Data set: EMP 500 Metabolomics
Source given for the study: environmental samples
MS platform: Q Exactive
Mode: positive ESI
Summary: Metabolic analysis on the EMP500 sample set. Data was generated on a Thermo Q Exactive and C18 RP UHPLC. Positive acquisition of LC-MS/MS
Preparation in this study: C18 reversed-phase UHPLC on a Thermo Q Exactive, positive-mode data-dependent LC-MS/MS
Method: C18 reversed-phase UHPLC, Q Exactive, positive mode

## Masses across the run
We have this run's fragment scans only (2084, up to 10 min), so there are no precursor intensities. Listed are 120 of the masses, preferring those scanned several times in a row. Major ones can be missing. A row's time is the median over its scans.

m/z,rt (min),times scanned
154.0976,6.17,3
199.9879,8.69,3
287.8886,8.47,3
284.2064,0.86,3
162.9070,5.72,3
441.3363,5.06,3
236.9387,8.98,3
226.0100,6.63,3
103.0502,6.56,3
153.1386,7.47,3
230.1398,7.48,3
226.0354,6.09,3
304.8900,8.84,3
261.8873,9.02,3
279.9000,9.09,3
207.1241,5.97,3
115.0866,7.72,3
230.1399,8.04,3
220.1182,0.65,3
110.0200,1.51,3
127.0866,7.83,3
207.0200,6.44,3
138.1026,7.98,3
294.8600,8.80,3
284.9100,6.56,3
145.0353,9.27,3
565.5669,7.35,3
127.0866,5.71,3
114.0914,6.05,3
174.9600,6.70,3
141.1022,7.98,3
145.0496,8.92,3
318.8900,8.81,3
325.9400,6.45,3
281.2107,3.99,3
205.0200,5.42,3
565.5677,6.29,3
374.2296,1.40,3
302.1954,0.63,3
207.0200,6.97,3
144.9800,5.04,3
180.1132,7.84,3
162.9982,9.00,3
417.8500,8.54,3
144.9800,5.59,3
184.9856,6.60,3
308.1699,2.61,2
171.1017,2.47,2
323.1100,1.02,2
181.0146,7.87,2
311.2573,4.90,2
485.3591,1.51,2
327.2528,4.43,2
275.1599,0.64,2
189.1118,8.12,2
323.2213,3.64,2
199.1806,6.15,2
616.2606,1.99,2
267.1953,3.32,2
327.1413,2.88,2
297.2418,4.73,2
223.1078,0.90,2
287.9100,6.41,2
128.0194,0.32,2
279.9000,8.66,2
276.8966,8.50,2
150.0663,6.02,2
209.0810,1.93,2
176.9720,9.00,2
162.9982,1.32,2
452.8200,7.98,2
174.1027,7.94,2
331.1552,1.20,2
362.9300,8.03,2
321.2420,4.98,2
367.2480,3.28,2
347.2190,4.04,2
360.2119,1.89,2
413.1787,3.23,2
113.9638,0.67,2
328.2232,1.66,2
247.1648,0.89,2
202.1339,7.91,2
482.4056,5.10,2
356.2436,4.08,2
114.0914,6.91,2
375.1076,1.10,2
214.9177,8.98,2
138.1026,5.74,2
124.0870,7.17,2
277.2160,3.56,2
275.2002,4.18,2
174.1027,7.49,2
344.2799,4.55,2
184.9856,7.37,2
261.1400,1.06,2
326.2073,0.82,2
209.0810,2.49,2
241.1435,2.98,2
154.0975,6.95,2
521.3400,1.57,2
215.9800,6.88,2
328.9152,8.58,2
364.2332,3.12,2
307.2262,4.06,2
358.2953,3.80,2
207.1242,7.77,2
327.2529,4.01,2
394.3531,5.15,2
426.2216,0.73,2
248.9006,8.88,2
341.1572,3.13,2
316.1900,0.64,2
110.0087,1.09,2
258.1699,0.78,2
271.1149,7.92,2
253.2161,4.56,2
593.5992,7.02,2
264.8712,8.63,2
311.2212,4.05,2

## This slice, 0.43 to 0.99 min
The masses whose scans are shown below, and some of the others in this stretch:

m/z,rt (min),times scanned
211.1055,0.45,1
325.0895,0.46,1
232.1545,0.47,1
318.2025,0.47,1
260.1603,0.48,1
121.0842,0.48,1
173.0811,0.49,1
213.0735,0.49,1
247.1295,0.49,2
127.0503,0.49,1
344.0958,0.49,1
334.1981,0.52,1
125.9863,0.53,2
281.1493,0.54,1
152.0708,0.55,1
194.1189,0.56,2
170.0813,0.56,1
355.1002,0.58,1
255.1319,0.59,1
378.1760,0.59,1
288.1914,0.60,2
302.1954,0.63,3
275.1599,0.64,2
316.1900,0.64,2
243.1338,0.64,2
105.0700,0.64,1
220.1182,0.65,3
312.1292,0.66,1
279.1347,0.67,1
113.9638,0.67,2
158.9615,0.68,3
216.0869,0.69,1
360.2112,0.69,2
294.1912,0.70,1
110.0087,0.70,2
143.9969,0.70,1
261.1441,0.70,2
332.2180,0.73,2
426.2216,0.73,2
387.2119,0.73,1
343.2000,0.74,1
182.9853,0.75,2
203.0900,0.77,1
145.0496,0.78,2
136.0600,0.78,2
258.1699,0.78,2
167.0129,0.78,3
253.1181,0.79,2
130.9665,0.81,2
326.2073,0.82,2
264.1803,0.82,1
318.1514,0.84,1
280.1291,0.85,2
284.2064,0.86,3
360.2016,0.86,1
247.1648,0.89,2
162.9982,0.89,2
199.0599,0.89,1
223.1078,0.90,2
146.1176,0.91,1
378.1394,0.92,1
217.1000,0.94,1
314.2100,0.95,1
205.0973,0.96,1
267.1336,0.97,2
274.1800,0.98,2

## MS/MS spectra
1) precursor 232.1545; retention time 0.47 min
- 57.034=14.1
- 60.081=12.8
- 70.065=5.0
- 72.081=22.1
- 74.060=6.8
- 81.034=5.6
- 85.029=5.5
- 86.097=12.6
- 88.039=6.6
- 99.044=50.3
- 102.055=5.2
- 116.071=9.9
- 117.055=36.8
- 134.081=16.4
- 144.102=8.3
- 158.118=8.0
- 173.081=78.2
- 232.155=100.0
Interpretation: Ion formula C11H22NO4+; adduct and structure open.
Peaks:
- 57.034 C3H5O+
- 60.081 C3H10N+
- 70.065 C4H8N+
- 72.081 C4H10N+
- 74.060 C3H8NO+
- 81.034 C5H5O+
- 85.029 C4H5O2+
- 86.097 C5H12N+
- 88.039 C3H6NO2+
- 99.044 C5H7O2+
- 102.055 C4H8NO2+
- 116.071 C5H10NO2+
- 117.055 C5H9O3+
- 134.081 C5H12NO3+ (loss of C6H10O)
- 144.102 C7H14NO2+ (loss of C4H8O2)
- 158.118 C8H16NO2+ (loss of C3H6O2)
- 173.081 C8H13O4+ (loss of C3H9N)
- 232.155 C11H22NO4+ precursor
Possible structures for C11H22NO4 [M]+ (probability):
- (4-carboxy-3-propanoyloxybutyl)-trimethylazanium, CCC(=O)OC(CC[N+](C)(C)C)CC(=O)O 0.08
- CCC(=O)OC(CC(=O)OC)C[N+](C)(C)C (in silico) 0.05
- something else 0.87

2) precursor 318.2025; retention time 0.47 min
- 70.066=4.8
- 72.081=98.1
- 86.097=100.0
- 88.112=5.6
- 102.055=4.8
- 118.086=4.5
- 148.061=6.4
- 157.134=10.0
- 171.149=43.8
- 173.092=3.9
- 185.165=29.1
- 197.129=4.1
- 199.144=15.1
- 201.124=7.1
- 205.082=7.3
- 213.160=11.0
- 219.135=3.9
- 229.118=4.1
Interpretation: Likely formula C14H27N3O5 ([M+H]+, ion C14H28N3O5+).
Peaks:
- 70.066 C4H8N+
- 72.081 C4H10N+
- 86.097 C5H12N+
- 88.112 C5H14N+
- 102.055 C4H8NO2+
- 118.086 C5H12NO2+
- 148.061 C5H10NO4+
- 157.134 C8H17N2O+
- 171.149 C9H19N2O+
- 185.165 C10H21N2O+
- 197.129 C10H17N2O2+
- 199.144 C10H19N2O2+
- 201.124 C9H17N2O3+
- 205.082 C7H13N2O5+
- 213.160 C11H21N2O2+
- 229.118 C10H17N2O4+ (loss of C4H11NO)

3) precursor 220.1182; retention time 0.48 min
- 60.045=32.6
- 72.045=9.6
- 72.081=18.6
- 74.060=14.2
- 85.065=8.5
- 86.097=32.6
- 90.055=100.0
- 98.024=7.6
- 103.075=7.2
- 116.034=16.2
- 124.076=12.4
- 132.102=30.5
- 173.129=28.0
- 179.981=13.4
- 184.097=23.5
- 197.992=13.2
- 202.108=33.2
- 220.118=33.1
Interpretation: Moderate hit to pantothenic acid, C(C)(C)(CO)C(O)C(=O)NCCC(=O)O; C9H17NO5 as [M+H]+. The formula is firmer than the structure.
Peaks:
- 72.045 C3H6NO+
- 85.065 C5H9O+
- 86.097 C5H12N+
- 90.055 C3H8NO2+
- 98.024 C4H4NO2+
- 103.075 C5H11O2+
- 116.034 C4H6NO3+
- 124.076 C7H10NO+
- 184.097 C9H14NO3+ (loss of 2 H2O)
- 202.108 C9H16NO4+ (loss of H2O)
- 220.118 C9H18NO5+ precursor

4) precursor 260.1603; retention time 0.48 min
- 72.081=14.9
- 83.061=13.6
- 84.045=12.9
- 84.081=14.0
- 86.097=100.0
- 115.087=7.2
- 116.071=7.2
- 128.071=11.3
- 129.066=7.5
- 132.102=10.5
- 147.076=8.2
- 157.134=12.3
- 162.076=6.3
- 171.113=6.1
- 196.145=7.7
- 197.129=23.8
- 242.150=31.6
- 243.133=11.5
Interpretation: Likely formula C11H21N3O4 ([M+H]+, ion C11H22N3O4+).
Peaks:
- 72.081 C4H10N+
- 83.061 C4H7N2+
- 84.045 C4H6NO+
- 84.081 C5H10N+
- 86.097 C5H12N+
- 115.087 C5H11N2O+
- 116.071 C5H10NO2+
- 128.071 C6H10NO2+
- 129.066 C5H9N2O2+
- 132.102 C6H14NO2+
- 147.076 C5H11N2O3+
- 157.134 C8H17N2O+
- 162.076 C6H12NO4+ (loss of C5H10N2)
- 171.113 C8H15N2O2+ (loss of C3H7NO2)
- 196.145 C10H18N3O+ (loss of CH2O2 + H2O)
- 197.129 C10H17N2O2+ (loss of CH5NO2)
- 242.150 C11H20N3O3+ (loss of H2O)
- 243.133 C11H19N2O4+ (loss of NH3)
Possible structures for C11H21N3O4 [M+H]+ (probability):
- Gln-Ile, CCC(C)C(NC(=O)C(N)CCC(N)=O)C(=O)O 0.12
- something else 0.88

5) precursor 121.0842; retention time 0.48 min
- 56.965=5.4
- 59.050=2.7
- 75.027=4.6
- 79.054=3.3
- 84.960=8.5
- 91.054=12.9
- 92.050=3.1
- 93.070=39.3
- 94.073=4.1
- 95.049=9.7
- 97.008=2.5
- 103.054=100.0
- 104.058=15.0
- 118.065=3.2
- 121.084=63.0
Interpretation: Ion formula C8H10N+; adduct and structure open. The selected precursor is its M+1 isotope peak.

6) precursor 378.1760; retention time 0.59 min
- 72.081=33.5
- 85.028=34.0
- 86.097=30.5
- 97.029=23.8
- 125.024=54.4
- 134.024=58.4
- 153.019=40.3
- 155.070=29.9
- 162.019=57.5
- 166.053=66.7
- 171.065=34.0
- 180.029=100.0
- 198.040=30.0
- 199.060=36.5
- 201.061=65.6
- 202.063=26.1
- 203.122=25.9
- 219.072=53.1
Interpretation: Low-mass fragments fit 86.097 C5H12N+, 85.028 C4H5O2+, 72.081 C4H10N+. Possible markers: 86.097 (leucine or isoleucine immonium). No confident formula. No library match.

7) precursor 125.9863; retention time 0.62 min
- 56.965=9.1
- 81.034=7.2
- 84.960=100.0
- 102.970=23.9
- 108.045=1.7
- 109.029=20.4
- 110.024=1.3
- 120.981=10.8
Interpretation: Likely calcium adduct ion: CaC3H4NO2+.

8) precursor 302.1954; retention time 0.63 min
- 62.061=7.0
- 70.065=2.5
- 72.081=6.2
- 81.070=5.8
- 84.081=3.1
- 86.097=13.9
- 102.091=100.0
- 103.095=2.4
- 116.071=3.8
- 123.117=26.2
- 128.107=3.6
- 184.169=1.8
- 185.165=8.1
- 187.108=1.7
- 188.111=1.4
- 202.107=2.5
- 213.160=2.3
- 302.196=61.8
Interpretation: Likely formula C15H27NO5 ([M+H]+, ion C15H28NO5+).
Peaks:
- 62.061 C2H8NO+
- 72.081 C4H10N+
- 81.070 C6H9+
- 86.097 C5H12N+
- 102.091 C5H12NO+
- 123.117 C9H15+
- 302.196 C15H28NO5+ precursor
Possible structures for C15H27NO5 [M+H]+ (probability):
- CC1(C)CC(OC(=O)CCC(=O)O)CC(C)(C)N1CCO 0.18
- CCON1C(C)(C)CC(OC(=O)CCC(=O)O)CC1(C)C 0.05
- something else 0.77

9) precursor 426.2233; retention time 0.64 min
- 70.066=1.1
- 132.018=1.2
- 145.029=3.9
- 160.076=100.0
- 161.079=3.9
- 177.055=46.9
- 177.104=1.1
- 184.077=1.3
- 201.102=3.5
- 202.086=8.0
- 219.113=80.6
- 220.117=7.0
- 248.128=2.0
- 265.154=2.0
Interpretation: Formula candidates: C20H32N3O7+, score 0.26. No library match.

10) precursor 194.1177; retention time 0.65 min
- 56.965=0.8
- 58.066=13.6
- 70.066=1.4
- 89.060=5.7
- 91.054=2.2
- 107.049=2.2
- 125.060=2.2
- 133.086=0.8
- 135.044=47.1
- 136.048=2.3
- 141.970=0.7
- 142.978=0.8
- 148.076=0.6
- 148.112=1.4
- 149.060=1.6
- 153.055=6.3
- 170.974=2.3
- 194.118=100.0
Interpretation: Likely formula C11H16NO2 ([M]+, ion C11H16NO2+).
Peaks:
- 58.066 C3H8N+
- 91.054 C7H7+
- 107.049 C7H7O+ (loss of C4H9NO)
- 125.060 C7H9O2+ (loss of C4H7N)
- 135.044 C8H7O2+ (loss of C3H9N)
- 194.118 C11H16NO2+ precursor
Possible structures for C11H16NO2 [M]+ (probability):
- (4-carboxyphenyl)methyl-trimethylazanium, C[N+](C)(C)Cc1ccc(C(=O)O)cc1 0.57
- (3-carboxyphenyl)methyl-trimethylazanium, C[N+](C)(C)Cc1cccc(C(=O)O)c1 0.06
- something else 0.37

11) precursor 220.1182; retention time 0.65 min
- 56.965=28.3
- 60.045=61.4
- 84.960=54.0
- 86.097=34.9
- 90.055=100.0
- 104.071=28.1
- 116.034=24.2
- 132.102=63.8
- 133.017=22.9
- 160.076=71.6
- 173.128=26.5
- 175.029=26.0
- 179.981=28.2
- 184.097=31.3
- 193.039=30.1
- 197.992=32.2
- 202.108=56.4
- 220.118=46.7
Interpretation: Ion formula C9H18NO5+; adduct and structure open.

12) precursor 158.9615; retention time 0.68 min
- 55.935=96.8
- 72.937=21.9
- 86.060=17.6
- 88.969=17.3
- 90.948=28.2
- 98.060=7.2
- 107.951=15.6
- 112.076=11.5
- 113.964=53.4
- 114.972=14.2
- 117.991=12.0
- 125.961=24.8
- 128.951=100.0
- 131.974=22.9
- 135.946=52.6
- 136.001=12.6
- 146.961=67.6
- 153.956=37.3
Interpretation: Likely salt cluster ion.

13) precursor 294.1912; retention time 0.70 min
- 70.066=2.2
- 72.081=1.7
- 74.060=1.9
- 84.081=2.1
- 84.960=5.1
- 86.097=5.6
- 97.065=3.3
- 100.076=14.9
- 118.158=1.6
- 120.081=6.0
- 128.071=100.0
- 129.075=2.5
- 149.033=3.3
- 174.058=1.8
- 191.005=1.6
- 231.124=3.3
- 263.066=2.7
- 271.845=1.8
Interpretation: Low-mass fragments fit 86.097 C5H12N+. Formula candidates: C13H28NO6+, score 0.75. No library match.

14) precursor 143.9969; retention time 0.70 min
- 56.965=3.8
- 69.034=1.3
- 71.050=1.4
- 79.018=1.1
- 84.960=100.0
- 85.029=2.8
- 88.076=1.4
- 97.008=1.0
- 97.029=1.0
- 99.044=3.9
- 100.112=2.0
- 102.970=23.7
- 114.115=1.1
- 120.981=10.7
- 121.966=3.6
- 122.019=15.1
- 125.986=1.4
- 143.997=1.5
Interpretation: Likely inorganic or metal-containing ion.

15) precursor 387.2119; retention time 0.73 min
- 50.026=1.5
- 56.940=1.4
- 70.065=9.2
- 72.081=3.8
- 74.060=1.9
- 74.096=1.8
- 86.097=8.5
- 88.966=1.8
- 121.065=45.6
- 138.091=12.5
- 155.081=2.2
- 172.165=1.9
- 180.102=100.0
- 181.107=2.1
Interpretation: Low-mass fragments fit 86.097 C5H12N+, 70.065 C4H8N+. Formula candidates: C18H31N2O7+, score 0.42. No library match.

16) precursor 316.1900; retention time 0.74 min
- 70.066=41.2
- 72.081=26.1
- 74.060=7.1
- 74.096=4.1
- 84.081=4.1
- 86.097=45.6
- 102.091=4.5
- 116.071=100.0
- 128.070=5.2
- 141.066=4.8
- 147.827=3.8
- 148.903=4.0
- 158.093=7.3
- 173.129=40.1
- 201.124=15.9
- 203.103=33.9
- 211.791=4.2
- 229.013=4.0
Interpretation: Low-mass fragments fit 116.071 C5H10NO2+, 86.097 C5H12N+, 74.060 C3H8NO+, 72.081 C4H10N+, 70.066 C4H8N+. Possible markers: 86.097 (leucine or isoleucine immonium), 70.066 (proline immonium). Formula candidates: C19H26NO3+, score 0.35. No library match.

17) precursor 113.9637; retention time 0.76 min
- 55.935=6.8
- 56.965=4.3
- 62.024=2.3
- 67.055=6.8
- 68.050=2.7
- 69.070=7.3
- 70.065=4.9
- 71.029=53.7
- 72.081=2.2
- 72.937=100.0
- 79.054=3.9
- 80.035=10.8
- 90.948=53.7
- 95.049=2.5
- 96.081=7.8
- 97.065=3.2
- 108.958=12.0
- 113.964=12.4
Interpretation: Likely iron adduct ion: FeC2H4NO+.

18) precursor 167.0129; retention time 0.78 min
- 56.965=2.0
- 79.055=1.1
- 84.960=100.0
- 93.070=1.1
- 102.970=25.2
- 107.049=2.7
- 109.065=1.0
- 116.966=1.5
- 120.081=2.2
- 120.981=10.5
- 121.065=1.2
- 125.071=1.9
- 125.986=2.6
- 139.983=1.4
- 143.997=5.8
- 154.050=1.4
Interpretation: Likely inorganic or metal-containing ion.

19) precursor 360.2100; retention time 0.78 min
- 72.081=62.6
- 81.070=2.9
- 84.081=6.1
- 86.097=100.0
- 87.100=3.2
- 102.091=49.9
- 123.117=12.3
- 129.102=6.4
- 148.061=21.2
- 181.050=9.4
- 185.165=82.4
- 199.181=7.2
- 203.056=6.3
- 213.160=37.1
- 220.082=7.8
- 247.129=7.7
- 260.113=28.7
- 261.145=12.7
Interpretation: Low-mass fragments fit 123.117 C9H15+, 86.097 C5H12N+, 84.081 C5H10N+, 72.081 C4H10N+. Possible markers: 86.097 (leucine or isoleucine immonium). No confident formula. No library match.

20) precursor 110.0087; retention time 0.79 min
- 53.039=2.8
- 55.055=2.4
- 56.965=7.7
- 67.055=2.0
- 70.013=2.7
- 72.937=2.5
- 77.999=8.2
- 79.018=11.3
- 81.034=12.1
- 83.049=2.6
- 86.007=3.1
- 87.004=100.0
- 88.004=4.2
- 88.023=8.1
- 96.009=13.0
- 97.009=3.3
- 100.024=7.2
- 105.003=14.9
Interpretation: Likely magnesium adduct ion: MgC3H4NO2+.

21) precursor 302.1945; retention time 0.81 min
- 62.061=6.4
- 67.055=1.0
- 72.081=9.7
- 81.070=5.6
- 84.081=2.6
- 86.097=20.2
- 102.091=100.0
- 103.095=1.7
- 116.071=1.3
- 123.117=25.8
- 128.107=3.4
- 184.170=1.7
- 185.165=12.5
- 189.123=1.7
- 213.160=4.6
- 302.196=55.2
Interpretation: Likely formula C15H27NO5 ([M+H]+, ion C15H28NO5+).
Peaks:
- 62.061 C2H8NO+
- 72.081 C4H10N+
- 81.070 C6H9+
- 86.097 C5H12N+
- 102.091 C5H12NO+
- 123.117 C9H15+
- 302.196 C15H28NO5+ precursor
Possible structures for C15H27NO5 [M+H]+ (probability):
- CC1(C)CC(OC(=O)CCC(=O)O)CC(C)(C)N1CCO 0.18
- CCON1C(C)(C)CC(OC(=O)CCC(=O)O)CC1(C)C 0.05
- something else 0.77

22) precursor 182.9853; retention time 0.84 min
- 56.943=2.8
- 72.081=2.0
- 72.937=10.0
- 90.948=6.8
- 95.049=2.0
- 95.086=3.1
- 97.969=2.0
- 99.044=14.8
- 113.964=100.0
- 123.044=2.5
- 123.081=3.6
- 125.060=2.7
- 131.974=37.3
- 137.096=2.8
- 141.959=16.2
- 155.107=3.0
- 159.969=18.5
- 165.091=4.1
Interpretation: Likely inorganic or metal-containing ion.

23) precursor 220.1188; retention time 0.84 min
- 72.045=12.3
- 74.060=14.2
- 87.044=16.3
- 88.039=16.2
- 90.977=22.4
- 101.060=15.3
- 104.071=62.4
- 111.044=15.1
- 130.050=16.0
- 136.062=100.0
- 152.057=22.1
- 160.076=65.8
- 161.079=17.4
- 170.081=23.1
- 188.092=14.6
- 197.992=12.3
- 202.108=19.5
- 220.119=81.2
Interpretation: Ion formula probably C9H18NO5+. This scan alone may not settle the call.

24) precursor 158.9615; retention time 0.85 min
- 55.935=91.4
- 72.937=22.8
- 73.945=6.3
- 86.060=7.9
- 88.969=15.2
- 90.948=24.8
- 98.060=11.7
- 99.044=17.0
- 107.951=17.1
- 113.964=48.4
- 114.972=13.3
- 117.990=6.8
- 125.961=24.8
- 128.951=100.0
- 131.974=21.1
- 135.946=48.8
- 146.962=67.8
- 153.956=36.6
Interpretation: Likely salt cluster ion.

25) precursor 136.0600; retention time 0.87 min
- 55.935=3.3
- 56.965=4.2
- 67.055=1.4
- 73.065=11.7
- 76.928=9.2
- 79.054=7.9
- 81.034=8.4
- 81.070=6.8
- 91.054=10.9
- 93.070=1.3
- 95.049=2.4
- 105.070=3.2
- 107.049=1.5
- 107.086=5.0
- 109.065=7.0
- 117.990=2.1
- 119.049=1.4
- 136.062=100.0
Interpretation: Ion formula probably C4H10NO4+. May be an in-source fragment.

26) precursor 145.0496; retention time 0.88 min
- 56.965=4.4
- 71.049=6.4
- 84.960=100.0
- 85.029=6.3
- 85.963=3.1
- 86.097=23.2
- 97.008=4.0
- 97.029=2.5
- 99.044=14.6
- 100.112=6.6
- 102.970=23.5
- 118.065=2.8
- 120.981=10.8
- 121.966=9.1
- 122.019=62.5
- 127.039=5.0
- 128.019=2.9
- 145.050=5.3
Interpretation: Losses from the precursor: CH2O2 to 99.044. Low-mass fragments fit 85.029 C4H5O2+. No confident formula. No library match.

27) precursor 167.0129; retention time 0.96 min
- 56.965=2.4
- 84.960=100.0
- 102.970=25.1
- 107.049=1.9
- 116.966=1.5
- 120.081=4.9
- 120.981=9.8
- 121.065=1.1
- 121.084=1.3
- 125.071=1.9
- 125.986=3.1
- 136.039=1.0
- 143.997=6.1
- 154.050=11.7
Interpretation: Likely inorganic or metal-containing ion.

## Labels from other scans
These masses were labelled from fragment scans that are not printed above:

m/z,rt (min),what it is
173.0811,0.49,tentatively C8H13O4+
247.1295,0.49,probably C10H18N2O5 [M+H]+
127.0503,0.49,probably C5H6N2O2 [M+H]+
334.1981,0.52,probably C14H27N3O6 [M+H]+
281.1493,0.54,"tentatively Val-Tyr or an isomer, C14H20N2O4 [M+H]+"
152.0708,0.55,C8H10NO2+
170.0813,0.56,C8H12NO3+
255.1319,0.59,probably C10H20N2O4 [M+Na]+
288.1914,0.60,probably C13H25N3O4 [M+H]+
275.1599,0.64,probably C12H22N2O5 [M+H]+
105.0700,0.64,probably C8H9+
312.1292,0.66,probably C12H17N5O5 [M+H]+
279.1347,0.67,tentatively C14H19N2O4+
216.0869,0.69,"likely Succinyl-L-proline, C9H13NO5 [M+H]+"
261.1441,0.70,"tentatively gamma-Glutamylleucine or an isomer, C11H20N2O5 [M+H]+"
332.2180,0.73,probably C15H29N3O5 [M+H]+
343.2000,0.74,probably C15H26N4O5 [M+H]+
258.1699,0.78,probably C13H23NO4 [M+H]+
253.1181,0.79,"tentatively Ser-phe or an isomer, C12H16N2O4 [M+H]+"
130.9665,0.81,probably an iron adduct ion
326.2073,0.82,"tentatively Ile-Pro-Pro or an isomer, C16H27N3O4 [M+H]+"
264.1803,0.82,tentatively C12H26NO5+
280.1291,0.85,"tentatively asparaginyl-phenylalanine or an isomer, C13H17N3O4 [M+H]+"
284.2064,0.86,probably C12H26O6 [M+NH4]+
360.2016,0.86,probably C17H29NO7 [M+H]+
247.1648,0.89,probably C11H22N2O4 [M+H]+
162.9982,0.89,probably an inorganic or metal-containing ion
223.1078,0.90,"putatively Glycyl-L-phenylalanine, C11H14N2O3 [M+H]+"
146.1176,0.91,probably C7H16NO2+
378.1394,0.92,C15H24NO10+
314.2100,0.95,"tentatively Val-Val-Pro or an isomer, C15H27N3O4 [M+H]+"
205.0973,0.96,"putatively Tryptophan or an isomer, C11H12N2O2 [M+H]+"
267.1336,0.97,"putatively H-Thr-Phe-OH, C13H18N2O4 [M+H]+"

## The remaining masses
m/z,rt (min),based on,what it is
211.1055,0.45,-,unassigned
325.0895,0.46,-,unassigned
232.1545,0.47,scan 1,C11H22NO4+
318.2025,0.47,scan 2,probably C14H27N3O5 [M+H]+
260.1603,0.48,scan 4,probably C11H21N3O4 [M+H]+
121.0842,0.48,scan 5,perhaps an isotope peak of C8H10N+
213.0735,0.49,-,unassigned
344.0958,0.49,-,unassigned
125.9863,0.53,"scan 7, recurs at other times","probably a calcium adduct ion (perhaps background, or a peak's tail)"
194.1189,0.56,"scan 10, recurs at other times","probably C11H16NO2 [M]+ (perhaps background, or a peak's tail)"
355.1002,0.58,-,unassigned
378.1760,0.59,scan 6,unassigned
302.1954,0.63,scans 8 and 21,probably C15H27NO5 [M+H]+
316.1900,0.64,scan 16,unassigned
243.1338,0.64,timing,probably [M+H-H2O]+ of the molecule that gives 261.1441 (tentatively gamma-Glutamylleucine or an isomer)
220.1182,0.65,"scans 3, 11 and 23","tentatively pantothenic acid or an isomer, C9H17NO5 [M+H]+"
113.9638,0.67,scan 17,probably an iron adduct ion
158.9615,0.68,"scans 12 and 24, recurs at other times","probably a salt cluster ion (perhaps background, or a peak's tail)"
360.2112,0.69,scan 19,unassigned
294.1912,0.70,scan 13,unassigned
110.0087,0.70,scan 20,probably a magnesium adduct ion
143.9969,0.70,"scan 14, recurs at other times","probably an inorganic or metal-containing ion (perhaps background, or a peak's tail)"
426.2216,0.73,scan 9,unassigned
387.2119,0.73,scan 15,unassigned
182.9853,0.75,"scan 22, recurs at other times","probably an inorganic or metal-containing ion (perhaps background, or a peak's tail)"
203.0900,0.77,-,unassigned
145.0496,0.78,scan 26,unassigned
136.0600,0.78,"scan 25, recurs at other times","tentatively C4H10NO4+ (perhaps background, or a peak's tail)"
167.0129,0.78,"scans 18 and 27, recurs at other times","probably an inorganic or metal-containing ion (perhaps background, or a peak's tail)"
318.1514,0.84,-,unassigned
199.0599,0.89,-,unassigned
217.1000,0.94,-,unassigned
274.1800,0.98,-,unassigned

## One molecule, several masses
- At 0.70 min, 2 masses probably come from one molecule, tentatively gamma-Glutamylleucine or an isomer (C11H20N2O5): 261.1441 [M+H]+ and 243.1338 [M+H-H2O]+.